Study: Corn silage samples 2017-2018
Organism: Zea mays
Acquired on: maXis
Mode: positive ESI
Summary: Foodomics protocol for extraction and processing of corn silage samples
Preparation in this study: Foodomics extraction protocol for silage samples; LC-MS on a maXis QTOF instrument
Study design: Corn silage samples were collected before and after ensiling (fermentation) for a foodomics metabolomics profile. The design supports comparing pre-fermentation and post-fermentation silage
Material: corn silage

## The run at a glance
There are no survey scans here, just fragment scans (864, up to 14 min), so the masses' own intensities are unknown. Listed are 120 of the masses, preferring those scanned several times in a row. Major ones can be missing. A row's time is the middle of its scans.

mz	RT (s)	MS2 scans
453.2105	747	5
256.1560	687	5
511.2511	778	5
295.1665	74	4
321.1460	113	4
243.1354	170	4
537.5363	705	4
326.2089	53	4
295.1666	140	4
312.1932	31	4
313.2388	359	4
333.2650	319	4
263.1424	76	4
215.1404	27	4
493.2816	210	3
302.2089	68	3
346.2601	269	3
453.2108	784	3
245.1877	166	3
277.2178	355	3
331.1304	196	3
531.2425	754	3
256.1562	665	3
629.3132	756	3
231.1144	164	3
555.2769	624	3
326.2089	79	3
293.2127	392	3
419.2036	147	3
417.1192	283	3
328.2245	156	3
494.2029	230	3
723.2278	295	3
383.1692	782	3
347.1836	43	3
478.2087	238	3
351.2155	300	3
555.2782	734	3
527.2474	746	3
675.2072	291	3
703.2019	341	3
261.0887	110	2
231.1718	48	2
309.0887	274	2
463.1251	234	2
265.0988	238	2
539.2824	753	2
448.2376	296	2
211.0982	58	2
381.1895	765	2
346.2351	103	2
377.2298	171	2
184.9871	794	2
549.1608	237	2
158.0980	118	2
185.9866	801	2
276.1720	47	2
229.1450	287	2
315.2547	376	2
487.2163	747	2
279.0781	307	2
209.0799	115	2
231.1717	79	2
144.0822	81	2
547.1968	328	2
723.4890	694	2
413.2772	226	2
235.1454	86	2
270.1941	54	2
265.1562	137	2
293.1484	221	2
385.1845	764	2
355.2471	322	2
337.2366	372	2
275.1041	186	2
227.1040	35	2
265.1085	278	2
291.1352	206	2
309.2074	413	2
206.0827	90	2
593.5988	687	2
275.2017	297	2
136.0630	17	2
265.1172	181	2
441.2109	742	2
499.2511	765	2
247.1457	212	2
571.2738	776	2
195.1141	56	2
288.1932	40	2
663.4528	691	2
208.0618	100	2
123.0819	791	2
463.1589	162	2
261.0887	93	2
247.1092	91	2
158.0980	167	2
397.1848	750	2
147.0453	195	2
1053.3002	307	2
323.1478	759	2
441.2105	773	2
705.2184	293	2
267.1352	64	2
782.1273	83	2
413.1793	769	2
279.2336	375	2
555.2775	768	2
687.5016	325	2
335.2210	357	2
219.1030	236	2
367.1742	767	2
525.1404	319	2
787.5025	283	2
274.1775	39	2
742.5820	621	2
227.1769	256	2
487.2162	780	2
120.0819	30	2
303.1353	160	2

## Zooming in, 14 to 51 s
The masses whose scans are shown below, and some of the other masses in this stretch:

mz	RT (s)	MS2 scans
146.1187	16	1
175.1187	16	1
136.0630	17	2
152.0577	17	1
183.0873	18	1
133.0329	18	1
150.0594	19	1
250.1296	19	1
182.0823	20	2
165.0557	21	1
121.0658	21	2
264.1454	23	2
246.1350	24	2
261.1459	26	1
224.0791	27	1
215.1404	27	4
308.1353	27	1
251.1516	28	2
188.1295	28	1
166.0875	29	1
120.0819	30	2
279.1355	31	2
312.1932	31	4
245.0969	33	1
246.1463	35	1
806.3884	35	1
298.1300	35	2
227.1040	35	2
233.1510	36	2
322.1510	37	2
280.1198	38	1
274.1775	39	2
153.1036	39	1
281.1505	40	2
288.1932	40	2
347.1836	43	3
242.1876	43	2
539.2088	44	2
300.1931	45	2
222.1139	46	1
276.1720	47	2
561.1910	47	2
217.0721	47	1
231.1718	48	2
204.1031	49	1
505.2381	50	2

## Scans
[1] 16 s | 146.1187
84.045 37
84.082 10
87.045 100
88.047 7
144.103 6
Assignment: The ion is C7H16NO2+. (p = 1.00). Likely class: Organonitrogen compounds.
Peak formulas, by exact mass:
- 84.045: C4H6NO+
- 84.082: C5H10N+ (loss of C2H6O2)
- 87.045: C4H7O2+ (loss of C3H9N)

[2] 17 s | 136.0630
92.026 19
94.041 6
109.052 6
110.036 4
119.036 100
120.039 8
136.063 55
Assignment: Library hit: Adenine; C5H5N5; [M+H]+; Nc1ncnc2[nH]cnc12. Belongs to Imidazopyrimidines.
Peak formulas, by exact mass:
- 92.026: C4H2N3+ (loss of CH4N2)
- 94.041: C4H4N3+ (loss of CH2N2)
- 109.052: C4H5N4+ (loss of HCN)
- 119.036: C5H3N4+ (loss of NH3)
- 136.063: C5H6N5+ precursor

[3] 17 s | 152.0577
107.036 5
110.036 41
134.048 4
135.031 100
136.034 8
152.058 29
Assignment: guanine, C5H5N5O, [M+H]+, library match (level 2). SMILES Nc1nc(O)c2[nH]cnc2n1. Belongs to Imidazopyrimidines.
Peak formulas, by exact mass:
- 110.036: C4H4N3O+ (loss of CH2N2)
- 134.048: C5H4N5+ (loss of H2O)
- 135.031: C5H3N4O+ (loss of NH3)
- 152.058: C5H6N5O+ precursor

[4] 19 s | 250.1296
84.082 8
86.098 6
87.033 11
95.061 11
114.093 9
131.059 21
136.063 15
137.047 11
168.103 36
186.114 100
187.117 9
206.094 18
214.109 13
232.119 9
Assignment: Ion C10H20NO6+, likely [M+H]+ of C10H19NO6; structure open. (p = 0.96). Likely class: Carboxylic acids and derivatives.
Peak formulas, by exact mass:
- 84.082: C5H10N+ (loss of C5H10O6)
- 86.098: C5H12N+ (loss of C5H8O6)
- 114.093: C6H12NO+ (loss of C4H8O5)
- 168.103: C9H14NO2+
- 186.114: C9H16NO3+ (loss of CH2O2 + H2O)
- 214.109: C10H16NO4+ (loss of 2 H2O)
- 232.119: C10H18NO5+ (loss of H2O)
Ranked candidates for C10H19NO6 [M+H]+:
- CC(C)C(NCC(=O)C(O)C(O)CO)C(=O)O: 0.30
- O=C(O)CCCCNCC1(O)OCC(O)C1O: 0.08
- something else: 0.62

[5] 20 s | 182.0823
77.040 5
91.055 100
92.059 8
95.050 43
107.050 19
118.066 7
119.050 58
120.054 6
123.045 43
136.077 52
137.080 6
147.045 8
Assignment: Level 2: Tyrosine | C9H11NO3 | [M+H]+ | NC(Cc1ccc(O)cc1)C(=O)O. Belongs to Carboxylic acids and derivatives.
Peak formulas, by exact mass:
- 77.040: C6H5+ phenyl
- 91.055: C7H7+ benzyl/tropylium
- 95.050: C6H7O+ from *c1ccc(O)cc1
- 107.050: C7H7O+ hydroxybenzyl
- 118.066: C8H8N+ (loss of CH2O2 + H2O)
- 119.050: C8H7O+ (loss of CH5NO2)
- 123.045: C7H7O2+ (loss of C2H5NO)
- 136.077: C8H10NO+ tyrosine immonium
- 147.045: C9H7O2+ (loss of H2O + NH3)

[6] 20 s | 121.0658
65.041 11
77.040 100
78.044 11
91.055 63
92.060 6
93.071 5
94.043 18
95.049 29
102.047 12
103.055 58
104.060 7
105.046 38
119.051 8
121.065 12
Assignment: The ion is C8H9O+. (p = 1.00).
Peak formulas, by exact mass:
- 77.040: C6H5+ (loss of C2H4O)
- 91.055: C7H7+ (loss of CH2O)
- 93.071: C7H9+ (loss of CO)
- 94.043: C6H6O+•
- 95.049: C6H7O+ (loss of C2H2)
- 102.047: C8H6+•
- 103.055: C8H7+ (loss of H2O)
- 121.065: C8H9O+ precursor

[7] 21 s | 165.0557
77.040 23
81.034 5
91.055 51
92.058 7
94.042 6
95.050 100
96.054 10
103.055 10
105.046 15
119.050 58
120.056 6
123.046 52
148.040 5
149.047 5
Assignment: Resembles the [M+H-H2O]+ spectrum of Tropic acid (O=C(O)C(CO)c1ccccc1, m/z 149.0597); the precursor differs by +O. Ion formula C9H9O3+. The formula is firmer than the structure.
Peak formulas, by exact mass:
- 77.040: C6H5+ (loss of C3H4O3)
- 91.055: C7H7+ (loss of C2H2O3)
- 95.050: C6H7O+ (loss of C3H2O2)
- 103.055: C8H7+ (loss of CH2O3)
- 119.050: C8H7O+ (loss of CH2O2)
- 123.046: C7H7O2+ (loss of C2H2O)

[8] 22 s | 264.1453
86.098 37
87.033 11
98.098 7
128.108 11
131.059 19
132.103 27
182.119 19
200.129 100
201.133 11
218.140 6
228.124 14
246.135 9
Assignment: Level 3: related to the [M+H]+ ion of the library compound, CC(C)(C)C(N)C(=O)OCC(=O)C(O)C(O)C(O)CO, with -CH2O (-30.0106 Da). That gives C11H21NO6 ([M+H]+). The formula is firmer than the structure.
Peak formulas, by exact mass:
- 86.098: C5H12N+ (loss of C6H10O6)
- 98.098: C6H12N+ (loss of C5H10O6)
- 128.108: C7H14NO+ (loss of C4H8O5)
- 132.103: C6H14NO2+ (loss of C5H8O4)
- 182.119: C10H16NO2+
- 200.129: C10H18NO3+ (loss of CH2O2 + H2O)
- 218.140: C10H20NO4+ (loss of CH2O2)
- 228.124: C11H18NO4+ (loss of 2 H2O)
- 246.135: C11H20NO5+ (loss of H2O)

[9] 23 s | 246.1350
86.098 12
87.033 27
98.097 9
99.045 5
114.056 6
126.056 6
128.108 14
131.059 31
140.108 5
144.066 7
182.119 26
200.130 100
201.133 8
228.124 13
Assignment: Elutes with scan 8, and the two masses fit one molecule, C11H21NO6, as [M+H]+ there and [M+H-H2O]+ here. So this ion is probably C11H20NO5+.
Peak formulas, by exact mass:
- 86.098: C5H12N+ (loss of C6H8O5)
- 98.097: C6H12N+ (loss of C5H8O5)
- 99.045: C5H7O2+ (loss of C6H13NO3)
- 114.056: C5H8NO2+ (loss of C6H12O3)
- 126.056: C6H8NO2+ (loss of C5H12O3)
- 128.108: C7H14NO+ (loss of C4H6O4)
- 140.108: C8H14NO+ (loss of C3H6O4)
- 144.066: C6H10NO3+ (loss of C5H10O2)
- 182.119: C10H16NO2+ (loss of CH2O2 + H2O)
- 200.130: C10H18NO3+ (loss of CH2O2)
- 228.124: C11H18NO4+ (loss of H2O)
Ranked candidates for C11H19NO5 [M+H]+:
- CC(C)CC(C(=O)O)N1CC(O)CC1C(=O)O: 0.12
- something else: 0.88

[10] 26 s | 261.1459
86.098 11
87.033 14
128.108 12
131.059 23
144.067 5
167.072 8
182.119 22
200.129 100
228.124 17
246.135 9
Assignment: Tentative composition C11H21N2O5+. (p = 0.86).
Peak formulas, by exact mass:
- 86.098: C5H12N+ (loss of C6H9NO5)
- 128.108: C7H14NO+ (loss of C4H7NO4)
- 144.067: C6H10NO3+ (loss of C5H11NO2)
- 167.072: C9H11O3+
- 182.119: C10H16NO2+ (loss of CH5NO3)
- 200.129: C10H18NO3+ (loss of CH3NO2)

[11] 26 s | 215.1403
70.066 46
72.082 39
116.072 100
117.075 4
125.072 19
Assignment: Ion C10H19N2O3+, likely [M+H]+ of C10H18N2O3; structure open. (p = 1.00). Likely class: Carboxylic acids and derivatives.
Peak formulas, by exact mass:
- 70.066: C4H8N+ (loss of C6H11NO3)
- 72.082: C4H10N+ (loss of C6H9NO3)
- 116.072: C5H10NO2+ (loss of C5H9NO)
- 125.072: C6H9N2O+ (loss of C4H10O2)

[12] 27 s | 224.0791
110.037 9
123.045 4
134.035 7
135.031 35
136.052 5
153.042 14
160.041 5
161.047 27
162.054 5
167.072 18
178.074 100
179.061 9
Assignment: Ion C8H10N5O3+, likely [M+H]+ of C8H9N5O3; structure open. (p = 0.99). Likely class: Carboxylic acids and derivatives.
Peak formulas, by exact mass:
- 110.037: C4H4N3O+ (loss of C4H6N2O2)
- 134.035: C6H4N3O+ (loss of C2H6N2O2)
- 135.031: C5H3N4O+ (loss of C3H7NO2)
- 136.052: C6H6N3O+ (loss of C2H4N2O2)
- 153.042: C5H5N4O2+ (loss of C3H5NO)
- 161.047: C7H5N4O+ (loss of CH5NO2)
- 178.074: C7H8N5O+ (loss of CH2O2)
Ranked candidates for C8H9N5O3 [M+H]+:
- 2-[(6-oxo-1,7-dihydropurin-2-yl)amino]propanoic acid, CC(Nc1nc2nc[nH]c2c(=O)[nH]1)C(=O)O: 0.47
- N2-Carboxyethyl-guanine, O=C(O)CCNc1nc2nc[nH]c2c(=O)[nH]1: 0.08
- something else: 0.45

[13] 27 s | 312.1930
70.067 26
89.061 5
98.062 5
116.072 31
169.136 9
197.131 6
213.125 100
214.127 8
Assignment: Tentative: Val-pro-pro (C15H25N3O4, [M+H]+), C(=O)(C(N)C(C)C)N1CCCC1C(=O)N1CCCC1C(=O)O, or a close isomer. (Organic Polymers / Polypeptides).
Peak formulas, by exact mass:
- 70.067: C4H8N+
- 116.072: C5H10NO2+ (loss of C10H16N2O2)
- 169.136: C9H17N2O+ (loss of C6H9NO3)
- 197.131: C10H17N2O2+ (loss of C5H9NO2)
- 213.125: C10H17N2O3+ (loss of C5H9NO)

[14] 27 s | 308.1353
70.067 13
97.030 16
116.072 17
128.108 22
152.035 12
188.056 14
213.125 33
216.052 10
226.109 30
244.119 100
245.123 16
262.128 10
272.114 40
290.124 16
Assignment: Ion C12H22NO8+, likely [M+H]+ of C12H21NO8; structure open. (p = 0.93). Likely class: Carboxylic acids and derivatives.
Peak formulas, by exact mass:
- 70.067: C4H8N+
- 97.030: C5H5O2+
- 116.072: C5H10NO2+ (loss of C7H12O6)
- 128.108: C7H14NO+ (loss of C5H8O7)
- 152.035: C7H6NO3+
- 188.056: C7H10NO5+ (loss of C5H12O3)
- 226.109: C11H16NO4+
- 244.119: C11H18NO5+ (loss of CH2O2 + H2O)
- 272.114: C12H18NO6+ (loss of 2 H2O)
- 290.124: C12H20NO7+ (loss of H2O)
Ranked candidates for C12H21NO8 [M+H]+:
- CC(C)CC(NC(=O)C1OC(O)C(O)C(O)C1O)C(=O)O (in silico): 0.16
- CC(C)CC(NC(=O)C(O)C(O)C(O)C(O)C=O)C(=O)O (in silico): 0.05
- something else: 0.79

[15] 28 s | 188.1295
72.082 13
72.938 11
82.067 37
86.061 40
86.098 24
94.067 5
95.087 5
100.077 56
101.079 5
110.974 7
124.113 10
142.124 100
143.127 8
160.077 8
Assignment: Ion C9H18NO3+, likely [M+H]+ of C9H17NO3; structure open. (p = 0.97). Likely class: Carboxylic acids and derivatives.
Peak formulas, by exact mass:
- 72.082: C4H10N+ (loss of C5H8O3)
- 82.067: C5H8N+ (loss of C4H10O3)
- 86.061: C4H8NO+ (loss of C5H10O2)
- 86.098: C5H12N+ (loss of C4H6O3)
- 94.067: C6H8N+
- 95.087: C7H11+ (loss of C2H7NO3)
- 100.077: C5H10NO+ (loss of C4H8O2)
- 124.113: C8H14N+ (loss of CH2O2 + H2O)
- 142.124: C8H16NO+ (loss of CH2O2)
Ranked candidates for C9H17NO3 [M+H]+:
- 4-methyl-2-(2-oxopropylamino)pentanoic acid, CC(=O)CNC(CC(C)C)C(=O)O: 0.20
- 1-butyl-4-hydroxypyrrolidine-2-carboxylic acid, CCCCN1CC(O)CC1C(=O)O: 0.18
- CC(C)CC(NC(C)C=O)C(=O)O: 0.11
- something else: 0.51

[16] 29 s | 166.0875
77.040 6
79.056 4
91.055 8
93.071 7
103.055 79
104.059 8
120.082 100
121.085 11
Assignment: Putatively Phenylalanine (C9H11NO2, [M+H]+): NC(Cc1ccccc1)C(=O)O. Class: Carboxylic acids and derivatives.
Peak formulas, by exact mass:
- 79.056: C6H7+ from *c1ccccc1
- 91.055: C7H7+ benzyl/tropylium
- 93.071: C7H9+ from *Cc1ccccc1
- 103.055: C8H7+ (loss of CH5NO2)
- 120.082: C8H10N+ phenylalanine immonium

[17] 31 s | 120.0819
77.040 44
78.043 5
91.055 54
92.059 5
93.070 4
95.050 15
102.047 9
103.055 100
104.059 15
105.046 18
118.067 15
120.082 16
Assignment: The ion is C8H10N+. (p = 1.00).
Peak formulas, by exact mass:
- 77.040: C6H5+ (loss of C2H5N)
- 91.055: C7H7+ (loss of CH3N)
- 93.070: C7H9+ (loss of HCN)
- 103.055: C8H7+ (loss of NH3)
- 120.082: C8H10N+ precursor

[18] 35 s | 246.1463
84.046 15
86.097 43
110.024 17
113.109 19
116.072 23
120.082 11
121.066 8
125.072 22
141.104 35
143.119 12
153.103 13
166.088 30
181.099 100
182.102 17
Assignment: Ion C10H20N3O4+, likely [M+H]+ of C10H19N3O4; structure open. (p = 0.94). Likely class: Carboxylic acids and derivatives.
Peak formulas, by exact mass:
- 84.046: C4H6NO+ (loss of C6H14N2O3)
- 86.097: C5H12N+ (loss of C5H8N2O4)
- 110.024: C5H4NO2+
- 113.109: C6H13N2+ (loss of C4H7NO4)
- 116.072: C5H10NO2+ (loss of C5H10N2O2)
- 120.082: C8H10N+
- 121.066: C8H9O+
- 125.072: C6H9N2O+ (loss of C4H11NO3)
- 141.104: C7H13N2O+ (loss of C3H7NO3)
- 143.119: C7H15N2O+ (loss of C3H5NO3)
- 153.103: C8H13N2O+ (loss of C2H7NO3)
- 166.088: C9H12NO2+
- 181.099: C9H13N2O2+
Ranked candidates for C10H19N3O4 [M+H]+:
- Asn-Leu, CC(C)CC(NC(=O)C(N)CC(N)=O)C(=O)O: 0.23
- something else: 0.77

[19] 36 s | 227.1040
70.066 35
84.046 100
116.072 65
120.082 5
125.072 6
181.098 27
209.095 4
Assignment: Neutral formula C10H14N2O4 ([M+H]+); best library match PyroGlu-Pro, SMILES O=C1CCC(C(=O)N2CCCC2C(=O)O)N1. (Organic acids and derivatives / Carboxylic acids and derivatives).
Peak formulas, by exact mass:
- 70.066: C4H8N+ pyrrolinium (proline/pyrrolidine immonium)
- 84.046: C4H6NO+ from *C1CCC(=O)N1
- 116.072: C5H10NO2+ (loss of C5H5NO2)
- 125.072: C6H9N2O+ (loss of C4H6O3)
- 181.098: C9H13N2O2+ (loss of CH2O2)
- 209.095: C10H13N2O3+ (loss of H2O)

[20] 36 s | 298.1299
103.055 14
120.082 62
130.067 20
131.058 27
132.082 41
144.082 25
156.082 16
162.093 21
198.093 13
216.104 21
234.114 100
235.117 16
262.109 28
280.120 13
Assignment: Ion C14H20NO6+, likely [M+H]+ of C14H19NO6; structure open. (p = 0.99). Likely class: Carboxylic acids and derivatives.
Peak formulas, by exact mass:
- 103.055: C8H7+ (loss of C6H13NO6)
- 120.082: C8H10N+ (loss of C6H10O6)
- 130.067: C9H8N+ (loss of C5H12O6)
- 132.082: C9H10N+ (loss of C5H10O6)
- 144.082: C10H10N+ (loss of C4H10O6)
- 156.082: C11H10N+
- 162.093: C10H12NO+ (loss of C4H8O5)
- 198.093: C13H12NO+
- 216.104: C13H14NO2+
- 234.114: C13H16NO3+ (loss of CH2O2 + H2O)
- 262.109: C14H16NO4+ (loss of 2 H2O)
- 280.120: C14H18NO5+ (loss of H2O)
Ranked candidates for C14H19NO6 [M+H]+:
- O=C(O)C(Cc1ccccc1)NCC1(O)OCC(O)C1O: 0.28
- O=CC(NC(Cc1ccccc1)C(=O)O)C(O)C(O)CO (in silico): 0.05
- O=C(O)C(Cc1ccccc1)N=CC(O)C(O)C(O)CO (in silico): 0.03
- something else: 0.64

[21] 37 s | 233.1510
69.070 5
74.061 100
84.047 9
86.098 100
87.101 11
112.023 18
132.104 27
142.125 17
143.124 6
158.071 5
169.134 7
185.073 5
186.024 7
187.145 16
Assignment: Tentative: Threonylleucine (C10H20N2O4, [M+H]+), CC(C)CC(NC(=O)C(N)C(C)O)C(=O)O, or a close isomer. Could also be Thr-Ile (CCC(C)C(NC(=O)C(N)C(C)O)C(=O)O). Belongs to Organic acids and derivatives > Carboxylic acids and derivatives.
Peak formulas, by exact mass:
- 69.070: C5H9+ (loss of C5H12N2O4)
- 74.061: C3H8NO+ (loss of C7H13NO3)
- 86.098: C5H12N+ (loss of C5H9NO4)
- 132.104: C6H14NO2+ (loss of C4H7NO2)
- 142.125: C8H16NO+ (loss of C2H5NO3)
- 169.134: C9H17N2O+ (loss of CH2O2 + H2O)
- 187.145: C9H19N2O2+ (loss of CH2O2)

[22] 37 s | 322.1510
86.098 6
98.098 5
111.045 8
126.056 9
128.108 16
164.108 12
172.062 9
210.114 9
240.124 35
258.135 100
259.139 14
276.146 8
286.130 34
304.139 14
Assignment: Ion C13H24NO8+, likely [M+H]+ of C13H23NO8; structure open. (p = 0.99). Likely class: Carboxylic acids and derivatives.
Peak formulas, by exact mass:
- 86.098: C5H12N+
- 98.098: C6H12N+
- 111.045: C6H7O2+
- 126.056: C6H8NO2+ (loss of C7H16O6)
- 128.108: C7H14NO+ (loss of C6H10O7)
- 164.108: C10H14NO+
- 172.062: C7H10NO4+ (loss of C6H14O4)
- 210.114: C11H16NO3+
- 240.124: C12H18NO4+
- 258.135: C12H20NO5+ (loss of CH2O2 + H2O)
- 276.146: C12H22NO6+ (loss of CH2O2)
- 286.130: C13H20NO6+ (loss of 2 H2O)

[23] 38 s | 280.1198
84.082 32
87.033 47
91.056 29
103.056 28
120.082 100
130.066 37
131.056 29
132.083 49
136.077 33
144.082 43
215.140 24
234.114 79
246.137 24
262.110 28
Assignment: Comes out with scan 20, and together they fit one molecule, C14H19NO6, as [M+H]+ there and [M+H-H2O]+ here. The ion is then C14H18NO5+.
Peak formulas, by exact mass:
- 84.082: C5H10N+ (loss of C9H8O5)
- 91.056: C7H7+ (loss of C7H11NO5)
- 103.056: C8H7+ (loss of C6H11NO5)
- 120.082: C8H10N+ (loss of C6H8O5)
- 130.066: C9H8N+ (loss of C5H10O5)
- 132.083: C9H10N+ (loss of C5H8O5)
- 136.077: C8H10NO+ (loss of C6H8O4)
- 144.082: C10H10N+ (loss of C4H8O5)
- 234.114: C13H16NO3+ (loss of CH2O2)
- 262.110: C14H16NO4+ (loss of H2O)

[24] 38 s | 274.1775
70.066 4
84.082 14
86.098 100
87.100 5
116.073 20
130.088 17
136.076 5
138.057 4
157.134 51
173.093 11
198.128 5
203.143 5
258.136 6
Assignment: Ion C12H24N3O4+, likely [M+H]+ of C12H23N3O4; structure open. (p = 0.94).
Peak formulas, by exact mass:
- 70.066: C4H8N+
- 84.082: C5H10N+ (loss of C7H14N2O4)
- 86.098: C5H12N+ (loss of C7H12N2O4)
- 116.073: C5H10NO2+ (loss of C7H14N2O2)
- 130.088: C6H12NO2+ (loss of C6H12N2O2)
- 136.076: C8H10NO+
- 138.057: C7H8NO2+
- 157.134: C8H17N2O+ (loss of C4H7NO3)
- 173.093: C7H13N2O3+ (loss of C5H11NO)

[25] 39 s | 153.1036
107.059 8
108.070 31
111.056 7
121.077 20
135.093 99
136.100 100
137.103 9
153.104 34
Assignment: Ion C8H13N2O+, likely [M+H]+ of C8H12N2O; structure open. (p = 0.96). Likely class: Diazines.
Peak formulas, by exact mass:
- 108.070: C6H8N2+•
- 111.056: C5H7N2O+ (loss of C3H6)
- 121.077: C7H9N2+ (loss of CH4O)
- 135.093: C8H11N2+ (loss of H2O)
- 136.100: C8H12N2+•
- 153.104: C8H13N2O+ precursor
Ranked candidates for C8H12N2O [M+H]+:
- 5-methyl-1-oxido-2-propan-2-ylpyrazin-1-ium, Cc1c[n+]([O-])c(C(C)C)cn1: 0.07
- 2-methyl-1-oxido-5-propan-2-ylpyrazin-1-ium, Cc1cnc(C(C)C)c[n+]1[O-]: 0.04
- something else: 0.89

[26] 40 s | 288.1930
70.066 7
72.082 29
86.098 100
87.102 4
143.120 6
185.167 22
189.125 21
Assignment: Ion C13H26N3O4+, likely [M+H]+ of C13H25N3O4; structure open. (p = 0.92). Likely class: Polypeptides.
Peak formulas, by exact mass:
- 70.066: C4H8N+
- 72.082: C4H10N+
- 86.098: C5H12N+
- 143.120: C7H15N2O+ (loss of C6H11NO3)
- 185.167: C10H21N2O+ (loss of C3H5NO3)
- 189.125: C8H17N2O3+ (loss of C5H9NO)
Ranked candidates for C13H25N3O4 [M+H]+:
- Ile-Val-Gly, CCC(C)C(N)C(=O)NC(C(=O)NCC(=O)O)C(C)C: 0.43
- Val-Ile-Gly, CCC(C)C(NC(=O)C(N)C(C)C)C(=O)NCC(=O)O: 0.04
- something else: 0.53

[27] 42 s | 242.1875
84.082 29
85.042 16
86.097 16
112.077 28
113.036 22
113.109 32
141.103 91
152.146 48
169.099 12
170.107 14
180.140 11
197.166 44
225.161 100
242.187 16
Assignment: Ion C12H24N3O2+, likely [M+H]+ of C12H23N3O2; structure open. (p = 0.82).
Peak formulas, by exact mass:
- 84.082: C5H10N+ (loss of C7H14N2O2)
- 86.097: C5H12N+ (loss of C7H12N2O2)
- 112.077: C6H10NO+ (loss of C6H14N2O)
- 113.036: C4H5N2O2+ (loss of C8H19N)
- 113.109: C6H13N2+ (loss of C6H11NO2)
- 141.103: C7H13N2O+ (loss of C5H11NO)
- 152.146: C10H18N+ (loss of C2H6N2O2)
- 169.099: C8H13N2O2+ (loss of C4H11N)
- 180.140: C11H18NO+ (loss of CH6N2O)
- 197.166: C11H21N2O+ (loss of CH3NO)
- 225.161: C12H21N2O2+ (loss of NH3)
- 242.187: C12H24N3O2+ precursor
Ranked candidates for C12H23N3O2 [M+H]+:
- 3-(4-aminobutyl)-6-(2-methylpropyl)piperazine-2,5-dione, CC(C)CC1NC(=O)C(CCCCN)NC1=O: 0.25
- 3-(4-aminobutyl)-6-[(2S)-butan-2-yl]piperazine-2,5-dione, CCC(C)C1NC(=O)C(CCCCN)NC1=O (in silico): 0.06
- something else: 0.69

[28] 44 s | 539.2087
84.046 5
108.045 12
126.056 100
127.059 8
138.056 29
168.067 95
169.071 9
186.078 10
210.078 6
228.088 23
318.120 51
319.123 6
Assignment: Ion C21H35N2O14+, likely [M+H]+ of C21H34N2O14; structure open. (p = 0.98). Likely class: Organooxygen compounds.
Peak formulas, by exact mass:
- 84.046: C4H6NO+
- 108.045: C6H6NO+
- 126.056: C6H8NO2+
- 138.056: C7H8NO2+
- 168.067: C8H10NO3+
- 186.078: C8H12NO4+
- 210.078: C10H12NO4+
- 228.088: C10H14NO5+
- 318.120: C13H20NO8+
Ranked candidates for C21H34N2O14 [M+H]+:
- (DAG)(NAM)-None, CC(=O)NC1C(OC2C(CO)OC(O)C(NC(C)=O)C2OC(C)C(=O)O)OC(COC(C)=O)C(O)C1O: 0.12
- CC(=O)NC1C(O)OC(CO)C(OC2OC(COC(C)=O)C(O)C(OC(C)C(=O)O)C2NC(C)=O)C1O (in silico): 0.08
- (NAG)(DAM)-None, CC(=O)NC1C(OC2C(COC(C)=O)OC(O)C(NC(C)=O)C2OC(C)C(=O)O)OC(CO)C(O)C1O: 0.05
- something else: 0.75

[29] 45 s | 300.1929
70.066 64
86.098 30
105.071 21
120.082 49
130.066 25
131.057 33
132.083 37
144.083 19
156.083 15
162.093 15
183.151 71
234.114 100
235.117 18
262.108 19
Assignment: Fragments with one fitting formula: 120.082 C8H10N+, 105.071 C8H9+, 86.098 C5H12N+, 70.066 C4H8N+. Possible markers: 120.082 (phenylalanine immonium), 86.098 (leucine or isoleucine immonium), 70.066 (proline immonium). Candidate ion formulas, none certain: C14H26N3O4+, score 0.15.

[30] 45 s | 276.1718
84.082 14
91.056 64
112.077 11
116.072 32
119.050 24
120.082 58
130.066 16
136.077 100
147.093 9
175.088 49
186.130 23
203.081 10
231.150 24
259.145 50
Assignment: The ion is C15H22N3O2+. (p = 1.00). Likely class: Carboxylic acids and derivatives.
Peak formulas, by exact mass:
- 84.082: C5H10N+ (loss of C10H12N2O2)
- 91.056: C7H7+ (loss of C8H15N3O2)
- 112.077: C6H10NO+ (loss of C9H12N2O)
- 116.072: C5H10NO2+ (loss of C10H12N2)
- 119.050: C8H7O+ (loss of C7H15N3O)
- 120.082: C8H10N+ (loss of C7H12N2O2)
- 130.066: C9H8N+ (loss of C6H14N2O2)
- 136.077: C8H10NO+ (loss of C7H12N2O)
- 147.093: C9H11N2+ (loss of C6H11NO2)
- 175.088: C10H11N2O+ (loss of C5H11NO)
- 186.130: C13H16N+ (loss of C2H6N2O2)
- 231.150: C14H19N2O+ (loss of CH3NO)
- 259.145: C15H19N2O2+ (loss of NH3)
Ranked candidates for C15H21N3O2 [M+H]+:
- 3-(4-aminobutyl)-6-benzylpiperazine-2,5-dione, NCCCCC1NC(=O)C(Cc2ccccc2)NC1=O: 0.41
- something else: 0.59

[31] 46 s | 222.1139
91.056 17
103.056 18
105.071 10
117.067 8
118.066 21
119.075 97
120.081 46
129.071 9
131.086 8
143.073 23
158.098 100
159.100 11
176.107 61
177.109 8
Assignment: [M+H]+ of C12H15NO3; best candidate, uncertain: 2-(2-oxopropylamino)-3-phenylpropanoic acid, CC(=O)CNC(Cc1ccccc1)C(=O)O. (p = 0.61). Likely class: Carboxylic acids and derivatives.
Peak formulas, by exact mass:
- 103.056: C8H7+ (loss of C4H9NO3)
- 105.071: C8H9+ (loss of C4H7NO3)
- 118.066: C8H8N+ (loss of C4H8O3)
- 119.075: C8H9N+•
- 120.081: C8H10N+ (loss of C4H6O3)
- 129.071: C10H9+ (loss of C2H7NO3)
- 131.086: C10H11+ (loss of C2H5NO3)
- 143.073: C7H11O3+ (loss of C5H5N)
- 158.098: C11H12N+ (loss of CH2O2 + H2O)
- 176.107: C11H14NO+ (loss of CH2O2)
Ranked candidates for C12H15NO3 [M+H]+:
- 2-(2-oxopropylamino)-3-phenylpropanoic acid, CC(=O)CNC(Cc1ccccc1)C(=O)O: 0.61
- something else: 0.39

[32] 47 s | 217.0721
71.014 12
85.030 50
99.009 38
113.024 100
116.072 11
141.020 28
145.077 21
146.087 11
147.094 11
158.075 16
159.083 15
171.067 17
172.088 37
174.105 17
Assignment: The ion is C9H13O6+. (p = 0.92).
Peak formulas, by exact mass:
- 71.014: C3H3O2+ (loss of C6H10O4)
- 85.030: C4H5O2+ (loss of C5H8O4)
- 99.009: C4H3O3+ (loss of C5H10O3)
- 113.024: C5H5O3+ (loss of C4H8O3)
- 141.020: C6H5O4+ (loss of C3H8O2)
- 171.067: C8H11O4+ (loss of CH2O2)
Ranked candidates for C9H12O6 [M+H]+:
- CC1(C)OC2OC3C(O)C(=O)OC3C2O1: 0.08
- 2-(2-oxo-2-prop-2-enoxyethyl)butanedioic acid, C=CCOC(=O)CC(CC(=O)O)C(=O)O: 0.04
- something else: 0.88

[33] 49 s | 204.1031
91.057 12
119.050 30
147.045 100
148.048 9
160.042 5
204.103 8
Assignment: The ion is C12H14NO2+. (p = 0.99).
Peak formulas, by exact mass:
- 119.050: C8H7O+ (loss of C4H7NO)
- 147.045: C9H7O2+ (loss of C3H7N)
- 204.103: C12H14NO2+ precursor

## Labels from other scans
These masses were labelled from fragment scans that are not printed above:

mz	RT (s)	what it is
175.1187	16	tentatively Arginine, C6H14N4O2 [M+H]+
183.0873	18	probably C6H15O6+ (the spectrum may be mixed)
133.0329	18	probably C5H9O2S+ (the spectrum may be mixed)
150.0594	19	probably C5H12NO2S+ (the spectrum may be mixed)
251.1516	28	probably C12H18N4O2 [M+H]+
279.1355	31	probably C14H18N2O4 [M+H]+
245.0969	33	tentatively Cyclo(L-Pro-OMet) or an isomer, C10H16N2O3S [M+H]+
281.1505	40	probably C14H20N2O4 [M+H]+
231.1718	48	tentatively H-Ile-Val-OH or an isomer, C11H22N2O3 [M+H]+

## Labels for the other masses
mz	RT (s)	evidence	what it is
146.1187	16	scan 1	C7H16NO2+
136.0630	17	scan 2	putatively Adenine, C5H5N5 [M+H]+
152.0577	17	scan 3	putatively guanine, C5H5N5O [M+H]+
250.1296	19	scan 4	probably C10H19NO6 [M+H]+
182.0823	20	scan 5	putatively Tyrosine, C9H11NO3 [M+H]+
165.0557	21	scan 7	C9H9O3+
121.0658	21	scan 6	C8H9O+
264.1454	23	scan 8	probably C11H21NO6 [M+H]+
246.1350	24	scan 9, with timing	probably [M+H-H2O]+ of the molecule that gives 264.1454 (C11H21NO6)
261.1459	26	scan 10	tentatively C11H21N2O5+
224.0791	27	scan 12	probably C8H9N5O3 [M+H]+
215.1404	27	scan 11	probably C10H18N2O3 [M+H]+
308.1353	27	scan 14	probably C12H21NO8 [M+H]+
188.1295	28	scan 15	probably C9H17NO3 [M+H]+
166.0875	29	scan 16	putatively Phenylalanine, C9H11NO2 [M+H]+
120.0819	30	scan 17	C8H10N+
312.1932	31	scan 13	tentatively Val-pro-pro or an isomer, C15H25N3O4 [M+H]+
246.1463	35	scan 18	probably C10H19N3O4 [M+H]+
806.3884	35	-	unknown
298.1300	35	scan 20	probably C14H19NO6 [M+H]+
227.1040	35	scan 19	putatively PyroGlu-Pro, C10H14N2O4 [M+H]+
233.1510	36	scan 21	tentatively Threonylleucine or an isomer, C10H20N2O4 [M+H]+
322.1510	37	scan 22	probably C13H23NO8 [M+H]+
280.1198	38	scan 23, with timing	probably [M+H-H2O]+ of the molecule that gives 298.1300 (C14H19NO6)
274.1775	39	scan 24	probably C12H23N3O4 [M+H]+
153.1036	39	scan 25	probably C8H12N2O [M+H]+
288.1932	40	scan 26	probably C13H25N3O4 [M+H]+
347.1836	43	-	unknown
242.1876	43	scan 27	probably C12H23N3O2 [M+H]+
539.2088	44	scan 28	probably C21H34N2O14 [M+H]+
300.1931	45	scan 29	unknown
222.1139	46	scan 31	tentatively 2-(2-oxopropylamino)-3-phenylpropanoic acid, C12H15NO3 [M+H]+
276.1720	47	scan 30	C15H22N3O2+
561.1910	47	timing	probably [M+Na]+ of the molecule that gives 539.2088 (C21H34N2O14)
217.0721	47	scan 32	C9H13O6+
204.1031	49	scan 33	C12H14NO2+
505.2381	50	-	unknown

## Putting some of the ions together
- At 23 s, 2 masses probably come from one molecule, C11H21NO6: 264.1454 [M+H]+ and 246.1350 [M+H-H2O]+.
- At 35 s, 2 masses probably come from one molecule, C14H19NO6: 298.1300 [M+H]+ and 280.1198 [M+H-H2O]+.
- At 44 s, 2 masses probably come from one molecule, C21H34N2O14: 539.2088 [M+H]+ and 561.1910 [M+Na]+.